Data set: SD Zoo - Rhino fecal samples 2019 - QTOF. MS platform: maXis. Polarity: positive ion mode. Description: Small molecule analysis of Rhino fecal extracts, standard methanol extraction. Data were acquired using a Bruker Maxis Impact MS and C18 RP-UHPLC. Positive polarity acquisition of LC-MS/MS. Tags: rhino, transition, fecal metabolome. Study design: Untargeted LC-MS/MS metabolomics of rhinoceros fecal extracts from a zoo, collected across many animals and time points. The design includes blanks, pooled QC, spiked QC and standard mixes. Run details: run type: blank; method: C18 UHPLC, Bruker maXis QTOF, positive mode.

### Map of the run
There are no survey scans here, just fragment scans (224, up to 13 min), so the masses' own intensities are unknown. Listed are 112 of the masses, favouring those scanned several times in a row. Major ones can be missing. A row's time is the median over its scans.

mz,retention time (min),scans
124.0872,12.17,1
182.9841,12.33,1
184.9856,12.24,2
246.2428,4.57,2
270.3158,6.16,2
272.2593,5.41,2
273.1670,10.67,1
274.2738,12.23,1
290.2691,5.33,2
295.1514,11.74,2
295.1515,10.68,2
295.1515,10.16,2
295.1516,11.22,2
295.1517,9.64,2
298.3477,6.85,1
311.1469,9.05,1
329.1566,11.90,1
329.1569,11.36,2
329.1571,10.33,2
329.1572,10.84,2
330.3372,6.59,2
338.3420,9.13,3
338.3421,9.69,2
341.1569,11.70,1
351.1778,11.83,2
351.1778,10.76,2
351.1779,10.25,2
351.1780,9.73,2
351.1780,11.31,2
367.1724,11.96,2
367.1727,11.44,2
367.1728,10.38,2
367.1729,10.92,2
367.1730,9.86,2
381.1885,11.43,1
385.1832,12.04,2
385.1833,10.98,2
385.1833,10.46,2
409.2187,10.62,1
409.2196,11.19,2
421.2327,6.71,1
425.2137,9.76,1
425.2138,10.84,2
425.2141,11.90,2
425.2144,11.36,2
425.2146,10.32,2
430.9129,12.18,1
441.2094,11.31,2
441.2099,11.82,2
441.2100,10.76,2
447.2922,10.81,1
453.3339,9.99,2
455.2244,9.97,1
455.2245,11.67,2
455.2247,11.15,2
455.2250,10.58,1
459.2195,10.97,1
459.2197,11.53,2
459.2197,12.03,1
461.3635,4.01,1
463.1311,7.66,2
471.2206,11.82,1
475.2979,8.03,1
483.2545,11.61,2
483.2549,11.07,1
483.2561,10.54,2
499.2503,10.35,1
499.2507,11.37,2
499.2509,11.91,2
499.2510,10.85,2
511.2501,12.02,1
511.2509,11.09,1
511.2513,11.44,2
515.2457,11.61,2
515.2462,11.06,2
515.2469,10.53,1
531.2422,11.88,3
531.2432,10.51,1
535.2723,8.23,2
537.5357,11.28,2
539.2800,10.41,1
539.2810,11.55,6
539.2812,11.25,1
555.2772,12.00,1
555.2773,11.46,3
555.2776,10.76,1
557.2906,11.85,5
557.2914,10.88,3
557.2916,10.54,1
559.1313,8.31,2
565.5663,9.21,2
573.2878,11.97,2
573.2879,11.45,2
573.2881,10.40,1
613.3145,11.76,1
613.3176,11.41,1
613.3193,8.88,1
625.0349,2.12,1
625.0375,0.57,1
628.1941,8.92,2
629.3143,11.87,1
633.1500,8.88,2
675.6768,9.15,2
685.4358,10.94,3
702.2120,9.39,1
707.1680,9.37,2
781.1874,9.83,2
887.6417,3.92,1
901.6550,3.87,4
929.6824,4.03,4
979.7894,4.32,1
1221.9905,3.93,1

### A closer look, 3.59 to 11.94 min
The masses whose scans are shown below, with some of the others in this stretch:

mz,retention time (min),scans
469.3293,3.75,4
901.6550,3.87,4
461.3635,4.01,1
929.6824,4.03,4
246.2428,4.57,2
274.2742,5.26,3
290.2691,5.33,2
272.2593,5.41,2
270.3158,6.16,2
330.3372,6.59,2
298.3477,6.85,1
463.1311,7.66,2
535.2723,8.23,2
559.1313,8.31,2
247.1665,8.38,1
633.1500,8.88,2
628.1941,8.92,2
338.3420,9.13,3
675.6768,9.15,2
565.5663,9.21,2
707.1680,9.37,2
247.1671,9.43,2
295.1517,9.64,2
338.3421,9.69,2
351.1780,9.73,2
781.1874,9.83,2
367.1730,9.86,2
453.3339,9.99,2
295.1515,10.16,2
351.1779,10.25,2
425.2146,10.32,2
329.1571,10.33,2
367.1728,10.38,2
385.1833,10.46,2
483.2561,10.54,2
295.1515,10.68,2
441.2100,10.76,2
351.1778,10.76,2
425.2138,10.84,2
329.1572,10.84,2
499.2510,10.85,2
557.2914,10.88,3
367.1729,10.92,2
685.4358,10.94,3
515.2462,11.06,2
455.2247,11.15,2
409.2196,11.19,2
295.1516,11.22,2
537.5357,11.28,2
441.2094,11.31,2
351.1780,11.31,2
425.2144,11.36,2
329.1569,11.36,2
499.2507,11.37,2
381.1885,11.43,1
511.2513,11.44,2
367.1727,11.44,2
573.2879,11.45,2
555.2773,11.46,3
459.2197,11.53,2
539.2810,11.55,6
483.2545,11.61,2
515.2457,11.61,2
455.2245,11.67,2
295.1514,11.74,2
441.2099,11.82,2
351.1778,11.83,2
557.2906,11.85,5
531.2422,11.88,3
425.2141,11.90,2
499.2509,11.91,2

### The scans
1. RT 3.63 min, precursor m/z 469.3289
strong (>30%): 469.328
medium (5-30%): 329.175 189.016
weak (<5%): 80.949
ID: Tentatively Didecyl phthalate, CCCCCCCCCCOC(=O)c1ccccc1C(=O)OCCCCCCCCCC or a related isomer (C28H46O4, [M+Na]+). Confidence 0.52. Class: Benzene and substituted derivatives.
Structure candidates for C28H46O4 [M+Na]+, most likely first: Didecyl phthalate, CCCCCCCCCCOC(=O)c1ccccc1C(=O)OCCCCCCCCCC 0.36; bis(3-ethyl-2-methylheptan-2-yl) benzene-1,2-dicarboxylate, CCCCC(CC)C(C)(C)OC(=O)c1ccccc1C(=O)OC(C)(C)C(CC)CCCC 0.09; bis(2-ethyloctyl) benzene-1,2-dicarboxylate, CCCCCCC(CC)COC(=O)c1ccccc1C(=O)OCC(CC)CCCCCC 0.05; bis(2-propylheptyl) benzene-1,2-dicarboxylate, CCCCCC(CCC)COC(=O)c1ccccc1C(=O)OCC(CCC)CCCCC 0.05; none of these 0.45

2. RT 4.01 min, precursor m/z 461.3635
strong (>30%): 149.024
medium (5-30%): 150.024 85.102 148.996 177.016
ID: Tentative composition C29H49O4+. Confidence 0.84. Class: Benzene and substituted derivatives.

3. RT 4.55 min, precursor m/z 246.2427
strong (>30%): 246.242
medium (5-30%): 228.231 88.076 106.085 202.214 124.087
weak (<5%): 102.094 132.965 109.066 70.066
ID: Composition C14H32NO2+; not identified further. Confidence 1.00.

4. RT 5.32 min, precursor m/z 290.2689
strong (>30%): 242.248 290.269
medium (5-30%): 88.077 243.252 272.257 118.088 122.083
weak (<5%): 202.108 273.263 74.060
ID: Ion C16H36NO3+, likely [M+H]+ of C16H35NO3; structure open. Confidence 0.81. Class: Organonitrogen compounds.
Structure candidates for C16H35NO3 [M+H]+, most likely first: N,N-bis(2-hydroxyethyl)dodecan-1-amine oxide, CCCCCCCCCCCC[N+]([O-])(CCO)CCO 0.46; none of these 0.54

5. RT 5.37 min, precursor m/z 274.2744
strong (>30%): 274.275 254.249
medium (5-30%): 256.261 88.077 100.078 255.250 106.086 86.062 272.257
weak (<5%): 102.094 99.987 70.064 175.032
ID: Composition C16H36NO2+; not identified further.

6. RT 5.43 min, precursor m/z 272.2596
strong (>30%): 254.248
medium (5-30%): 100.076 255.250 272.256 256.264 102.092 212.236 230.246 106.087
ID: Ion C16H34NO2+, likely [M+H]+ of C16H33NO2; structure open. Confidence 0.79.
Structure candidates for C16H33NO2 [M+H]+, most likely first: CCCCCCCCCCCCN1CCOC(O)C1 (in silico) 0.11; none of these 0.89

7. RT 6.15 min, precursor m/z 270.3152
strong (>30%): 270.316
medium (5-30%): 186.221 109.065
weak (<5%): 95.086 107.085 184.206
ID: Composition C18H40N+; not identified further. Confidence 0.99. Class: Organonitrogen compounds.

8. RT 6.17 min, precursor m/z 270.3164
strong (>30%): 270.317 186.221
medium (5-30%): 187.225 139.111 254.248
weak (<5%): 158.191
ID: Composition C18H40N+; not identified further. Confidence 0.99. Class: Organonitrogen compounds.

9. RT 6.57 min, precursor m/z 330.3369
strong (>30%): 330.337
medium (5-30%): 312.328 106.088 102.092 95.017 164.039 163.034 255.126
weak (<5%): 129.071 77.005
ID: Losses from the precursor: H2O to 312.328. Composition C20H44NO2+; not identified further.

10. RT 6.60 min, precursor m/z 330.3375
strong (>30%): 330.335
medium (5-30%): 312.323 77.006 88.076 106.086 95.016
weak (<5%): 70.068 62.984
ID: Composition C20H44NO2+; not identified further. A better scan would help confirm this.

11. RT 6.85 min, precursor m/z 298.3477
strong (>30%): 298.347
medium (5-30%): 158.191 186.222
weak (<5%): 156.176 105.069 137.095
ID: Composition C20H44N+; not identified further. Confidence 1.00. Class: Organonitrogen compounds.

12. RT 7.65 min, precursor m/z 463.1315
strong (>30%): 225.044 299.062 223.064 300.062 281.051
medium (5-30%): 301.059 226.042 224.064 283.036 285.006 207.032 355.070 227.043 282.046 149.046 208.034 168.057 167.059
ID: Formula: undetermined. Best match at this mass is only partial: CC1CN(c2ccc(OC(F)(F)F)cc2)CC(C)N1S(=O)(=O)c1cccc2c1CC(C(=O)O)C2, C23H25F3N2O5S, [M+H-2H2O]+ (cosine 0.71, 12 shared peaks).

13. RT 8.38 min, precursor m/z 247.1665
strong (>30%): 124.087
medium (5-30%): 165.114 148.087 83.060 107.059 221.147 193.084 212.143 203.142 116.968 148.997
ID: Tentative composition C12H19N6+. Confidence 0.74.

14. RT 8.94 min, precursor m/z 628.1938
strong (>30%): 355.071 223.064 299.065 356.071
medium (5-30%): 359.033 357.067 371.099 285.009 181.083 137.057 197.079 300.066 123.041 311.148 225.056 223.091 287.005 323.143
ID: Likely siloxane background ion. A better scan would help confirm this. Confidence 0.93.

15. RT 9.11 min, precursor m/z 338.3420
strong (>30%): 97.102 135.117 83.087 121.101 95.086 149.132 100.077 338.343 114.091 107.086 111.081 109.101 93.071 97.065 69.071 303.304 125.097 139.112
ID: Composition C22H44NO+; not identified further. Confidence 1.00.

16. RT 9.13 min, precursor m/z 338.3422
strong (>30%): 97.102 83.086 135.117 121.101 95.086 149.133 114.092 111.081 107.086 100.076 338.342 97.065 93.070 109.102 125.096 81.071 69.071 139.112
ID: Composition C22H44NO+; not identified further. Confidence 1.00. Class: Fatty Acyls.

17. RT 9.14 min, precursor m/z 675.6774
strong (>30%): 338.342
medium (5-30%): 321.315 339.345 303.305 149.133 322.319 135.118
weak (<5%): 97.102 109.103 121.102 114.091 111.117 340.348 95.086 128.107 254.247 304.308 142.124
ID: Composition C44H87N2O2+; not identified further. Confidence 0.99. Class: Fatty Acyls.

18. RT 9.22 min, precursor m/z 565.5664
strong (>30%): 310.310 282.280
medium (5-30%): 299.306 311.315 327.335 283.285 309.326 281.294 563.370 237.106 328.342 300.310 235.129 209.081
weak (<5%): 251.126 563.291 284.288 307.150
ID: [M+H]+ of C36H72N2O2; probably N-[2-(hexadecanoylamino)ethyl]octadecanamide, CCCCCCCCCCCCCCCCCC(=O)NCCNC(=O)CCCCCCCCCCCCCCC or a near isomer. Confidence 0.71.

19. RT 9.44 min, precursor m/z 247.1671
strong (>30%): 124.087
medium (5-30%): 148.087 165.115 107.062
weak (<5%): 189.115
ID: Tentative composition C12H19N6+. Confidence 0.74.

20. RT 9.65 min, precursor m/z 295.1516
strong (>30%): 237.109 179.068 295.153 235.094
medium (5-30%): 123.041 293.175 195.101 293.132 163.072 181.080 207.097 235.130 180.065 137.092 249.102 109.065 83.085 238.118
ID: Tentative composition C14H24NaO5+. Confidence 0.80.
Structure candidates for C14H24O5 [M+Na]+, most likely first: 1,2-bis[(4S)-2,2-dimethyl-1,3-dioxolan-4-yl]but-3-en-2-ol, C=CC(O)(CC1COC(C)(C)O1)C1COC(C)(C)O1 0.16; none of these 0.84

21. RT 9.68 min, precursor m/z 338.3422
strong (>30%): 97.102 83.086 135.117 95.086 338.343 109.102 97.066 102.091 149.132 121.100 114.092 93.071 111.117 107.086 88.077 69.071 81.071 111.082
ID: Ion C22H44NO+, likely [M+H]+ of C22H43NO; structure open. Confidence 0.95. Class: Fatty Acyls.

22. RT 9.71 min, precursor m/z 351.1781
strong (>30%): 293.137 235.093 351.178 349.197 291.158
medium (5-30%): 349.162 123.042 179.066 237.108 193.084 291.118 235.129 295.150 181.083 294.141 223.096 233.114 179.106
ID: Losses from the precursor: C2H4O2 to 291.158. Ion C17H28NaO6+, likely [M+Na]+ of C17H28O6; structure open. Confidence 0.82.

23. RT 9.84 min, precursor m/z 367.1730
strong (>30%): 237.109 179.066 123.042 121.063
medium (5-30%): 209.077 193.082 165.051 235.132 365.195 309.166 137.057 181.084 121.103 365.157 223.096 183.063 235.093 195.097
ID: Ion C17H28NaO7+, likely [M+Na]+ of C17H28O7; structure open. A better scan would help confirm this. Confidence 0.78.

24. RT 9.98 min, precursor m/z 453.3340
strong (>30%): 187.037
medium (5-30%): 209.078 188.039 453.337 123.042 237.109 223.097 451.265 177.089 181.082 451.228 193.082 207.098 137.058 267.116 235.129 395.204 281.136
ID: Tentative composition C28H46NaO3+. Confidence 0.59.
Structure candidates for C28H46O3 [M+Na]+, most likely first: Cc1cc(O)c(C=O)c2c1OC(C)(CCCC(C)CCCC(C)CCCC(C)C)CC2 0.11; CC(=CCC1=C(O)C(C)=C(C)C(=O)C1=O)CCCC(C)CCCC(C)CCCC(C)C 0.06; Cc1c(O)cc2c(c1C)OC(C)(CCCC(C)CCCC(C)CCCC(C)C)CC2=O 0.05; CC(=O)c1c(O)ccc2c1OC(C)(CCCC(C)CCCC(C)CCCC(C)C)CC2 0.05; Cc1c(O)cc2c(c1C=O)OC(C)(CCCC(C)CCCC(C)CCCC(C)C)CC2 0.05; none of these 0.68

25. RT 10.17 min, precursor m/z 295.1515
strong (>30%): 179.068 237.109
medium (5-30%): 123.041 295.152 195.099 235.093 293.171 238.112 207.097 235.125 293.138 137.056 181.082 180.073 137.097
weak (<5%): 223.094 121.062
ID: Tentative composition C14H24NaO5+. Confidence 0.80.
Structure candidates for C14H24O5 [M+Na]+, most likely first: 1,2-bis[(4S)-2,2-dimethyl-1,3-dioxolan-4-yl]but-3-en-2-ol, C=CC(O)(CC1COC(C)(C)O1)C1COC(C)(C)O1 0.16; none of these 0.84

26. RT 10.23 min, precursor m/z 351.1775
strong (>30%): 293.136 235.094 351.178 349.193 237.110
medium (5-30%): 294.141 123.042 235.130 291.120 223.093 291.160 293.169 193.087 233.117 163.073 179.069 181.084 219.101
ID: Ion C17H28NaO6+, likely [M+Na]+ of C17H28O6; structure open. Confidence 0.82.

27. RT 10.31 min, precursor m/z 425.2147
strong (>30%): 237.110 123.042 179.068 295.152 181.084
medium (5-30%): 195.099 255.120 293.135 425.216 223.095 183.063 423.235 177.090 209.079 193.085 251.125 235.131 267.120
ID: Ion C20H34NaO8+, likely [M+Na]+ of C20H34O8; structure open. Confidence 0.89.

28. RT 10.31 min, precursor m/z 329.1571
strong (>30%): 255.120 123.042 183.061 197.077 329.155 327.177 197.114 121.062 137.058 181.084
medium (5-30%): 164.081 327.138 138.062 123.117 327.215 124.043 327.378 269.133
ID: Losses from the precursor: C5H8O4 to 197.114. Fragments with one fitting formula: 123.117 C9H15+. Formula: undetermined. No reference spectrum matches.

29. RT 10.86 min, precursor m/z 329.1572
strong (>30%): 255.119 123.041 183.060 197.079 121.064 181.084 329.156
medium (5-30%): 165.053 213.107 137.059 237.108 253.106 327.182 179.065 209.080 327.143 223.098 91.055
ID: Fragments with one fitting formula: 91.055 C7H7+. Formula: undetermined. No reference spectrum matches.

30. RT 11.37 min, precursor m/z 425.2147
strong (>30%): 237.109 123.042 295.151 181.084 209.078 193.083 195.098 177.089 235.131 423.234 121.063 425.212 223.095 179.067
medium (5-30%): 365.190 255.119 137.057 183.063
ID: Ion C20H34NaO8+, likely [M+Na]+ of C20H34O8; structure open. Confidence 0.90.

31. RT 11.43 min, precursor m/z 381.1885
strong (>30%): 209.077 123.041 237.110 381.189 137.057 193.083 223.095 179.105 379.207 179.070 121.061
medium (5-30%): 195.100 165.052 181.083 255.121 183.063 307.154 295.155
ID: Ion C18H30NaO7+, likely [M+Na]+ of C18H30O7; structure open. Confidence 0.92.

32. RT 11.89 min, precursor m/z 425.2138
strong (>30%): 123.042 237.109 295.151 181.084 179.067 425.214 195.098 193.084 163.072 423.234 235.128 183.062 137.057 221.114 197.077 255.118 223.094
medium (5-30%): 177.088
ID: Ion C20H34NaO8+, likely [M+Na]+ of C20H34O8; structure open. Confidence 0.90.

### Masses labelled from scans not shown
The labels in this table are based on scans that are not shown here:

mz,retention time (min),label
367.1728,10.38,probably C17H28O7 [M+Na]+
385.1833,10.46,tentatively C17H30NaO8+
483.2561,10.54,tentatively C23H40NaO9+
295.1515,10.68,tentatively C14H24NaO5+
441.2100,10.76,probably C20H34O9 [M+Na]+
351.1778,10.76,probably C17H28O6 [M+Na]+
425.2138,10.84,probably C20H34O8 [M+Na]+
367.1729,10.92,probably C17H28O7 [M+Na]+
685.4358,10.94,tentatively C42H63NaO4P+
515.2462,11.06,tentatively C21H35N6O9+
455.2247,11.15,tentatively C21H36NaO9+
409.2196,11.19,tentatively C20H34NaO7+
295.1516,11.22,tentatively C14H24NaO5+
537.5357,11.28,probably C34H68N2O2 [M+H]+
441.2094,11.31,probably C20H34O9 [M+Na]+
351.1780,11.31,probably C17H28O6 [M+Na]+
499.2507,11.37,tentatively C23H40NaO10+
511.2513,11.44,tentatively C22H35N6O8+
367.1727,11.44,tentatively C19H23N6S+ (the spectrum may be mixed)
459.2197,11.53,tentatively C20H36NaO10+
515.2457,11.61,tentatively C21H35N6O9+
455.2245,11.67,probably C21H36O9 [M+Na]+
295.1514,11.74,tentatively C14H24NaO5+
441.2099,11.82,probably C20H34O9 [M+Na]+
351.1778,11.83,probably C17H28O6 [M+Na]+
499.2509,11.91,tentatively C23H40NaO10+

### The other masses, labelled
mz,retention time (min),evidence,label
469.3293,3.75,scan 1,"tentatively Didecyl phthalate or an isomer, C28H46O4 [M+Na]+, usually a lab contaminant"
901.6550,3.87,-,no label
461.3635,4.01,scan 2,tentatively C29H49O4+
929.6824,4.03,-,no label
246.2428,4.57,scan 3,C14H32NO2+
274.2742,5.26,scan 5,probably C16H36NO2+
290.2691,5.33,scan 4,probably C16H35NO3 [M+H]+
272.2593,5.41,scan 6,probably C16H33NO2 [M+H]+
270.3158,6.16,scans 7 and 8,C18H40N+
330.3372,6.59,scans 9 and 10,probably C20H44NO2+
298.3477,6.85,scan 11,C20H44N+
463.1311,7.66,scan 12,no label
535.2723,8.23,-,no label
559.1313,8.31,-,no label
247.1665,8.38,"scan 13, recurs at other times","tentatively C12H19N6+ (perhaps background, or a peak's tail)"
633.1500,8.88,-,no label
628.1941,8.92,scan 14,probably a siloxane background ion
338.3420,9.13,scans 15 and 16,C22H44NO+
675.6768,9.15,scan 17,C44H87N2O2+
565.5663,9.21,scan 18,"likely N-[2-(hexadecanoylamino)ethyl]octadecanamide or an isomer, C36H72N2O2 [M+H]+, usually a lab contaminant"
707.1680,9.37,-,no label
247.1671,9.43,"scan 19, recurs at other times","tentatively C12H19N6+ (perhaps background, or a peak's tail)"
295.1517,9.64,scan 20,tentatively C14H24NaO5+
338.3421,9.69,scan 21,probably C22H43NO [M+H]+
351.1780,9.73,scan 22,probably C17H28O6 [M+Na]+
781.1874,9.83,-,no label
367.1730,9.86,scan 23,probably C17H28O7 [M+Na]+
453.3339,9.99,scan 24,tentatively C28H46NaO3+
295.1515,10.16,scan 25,tentatively C14H24NaO5+
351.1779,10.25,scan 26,probably C17H28O6 [M+Na]+
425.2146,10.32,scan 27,probably C20H34O8 [M+Na]+
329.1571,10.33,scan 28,no label
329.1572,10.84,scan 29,no label
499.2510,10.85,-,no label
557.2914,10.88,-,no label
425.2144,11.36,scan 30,probably C20H34O8 [M+Na]+
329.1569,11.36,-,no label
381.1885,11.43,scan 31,probably C18H30O7 [M+Na]+
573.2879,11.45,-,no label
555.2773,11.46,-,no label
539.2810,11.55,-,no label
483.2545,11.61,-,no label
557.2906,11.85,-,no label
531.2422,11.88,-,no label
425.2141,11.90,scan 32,probably C20H34O8 [M+Na]+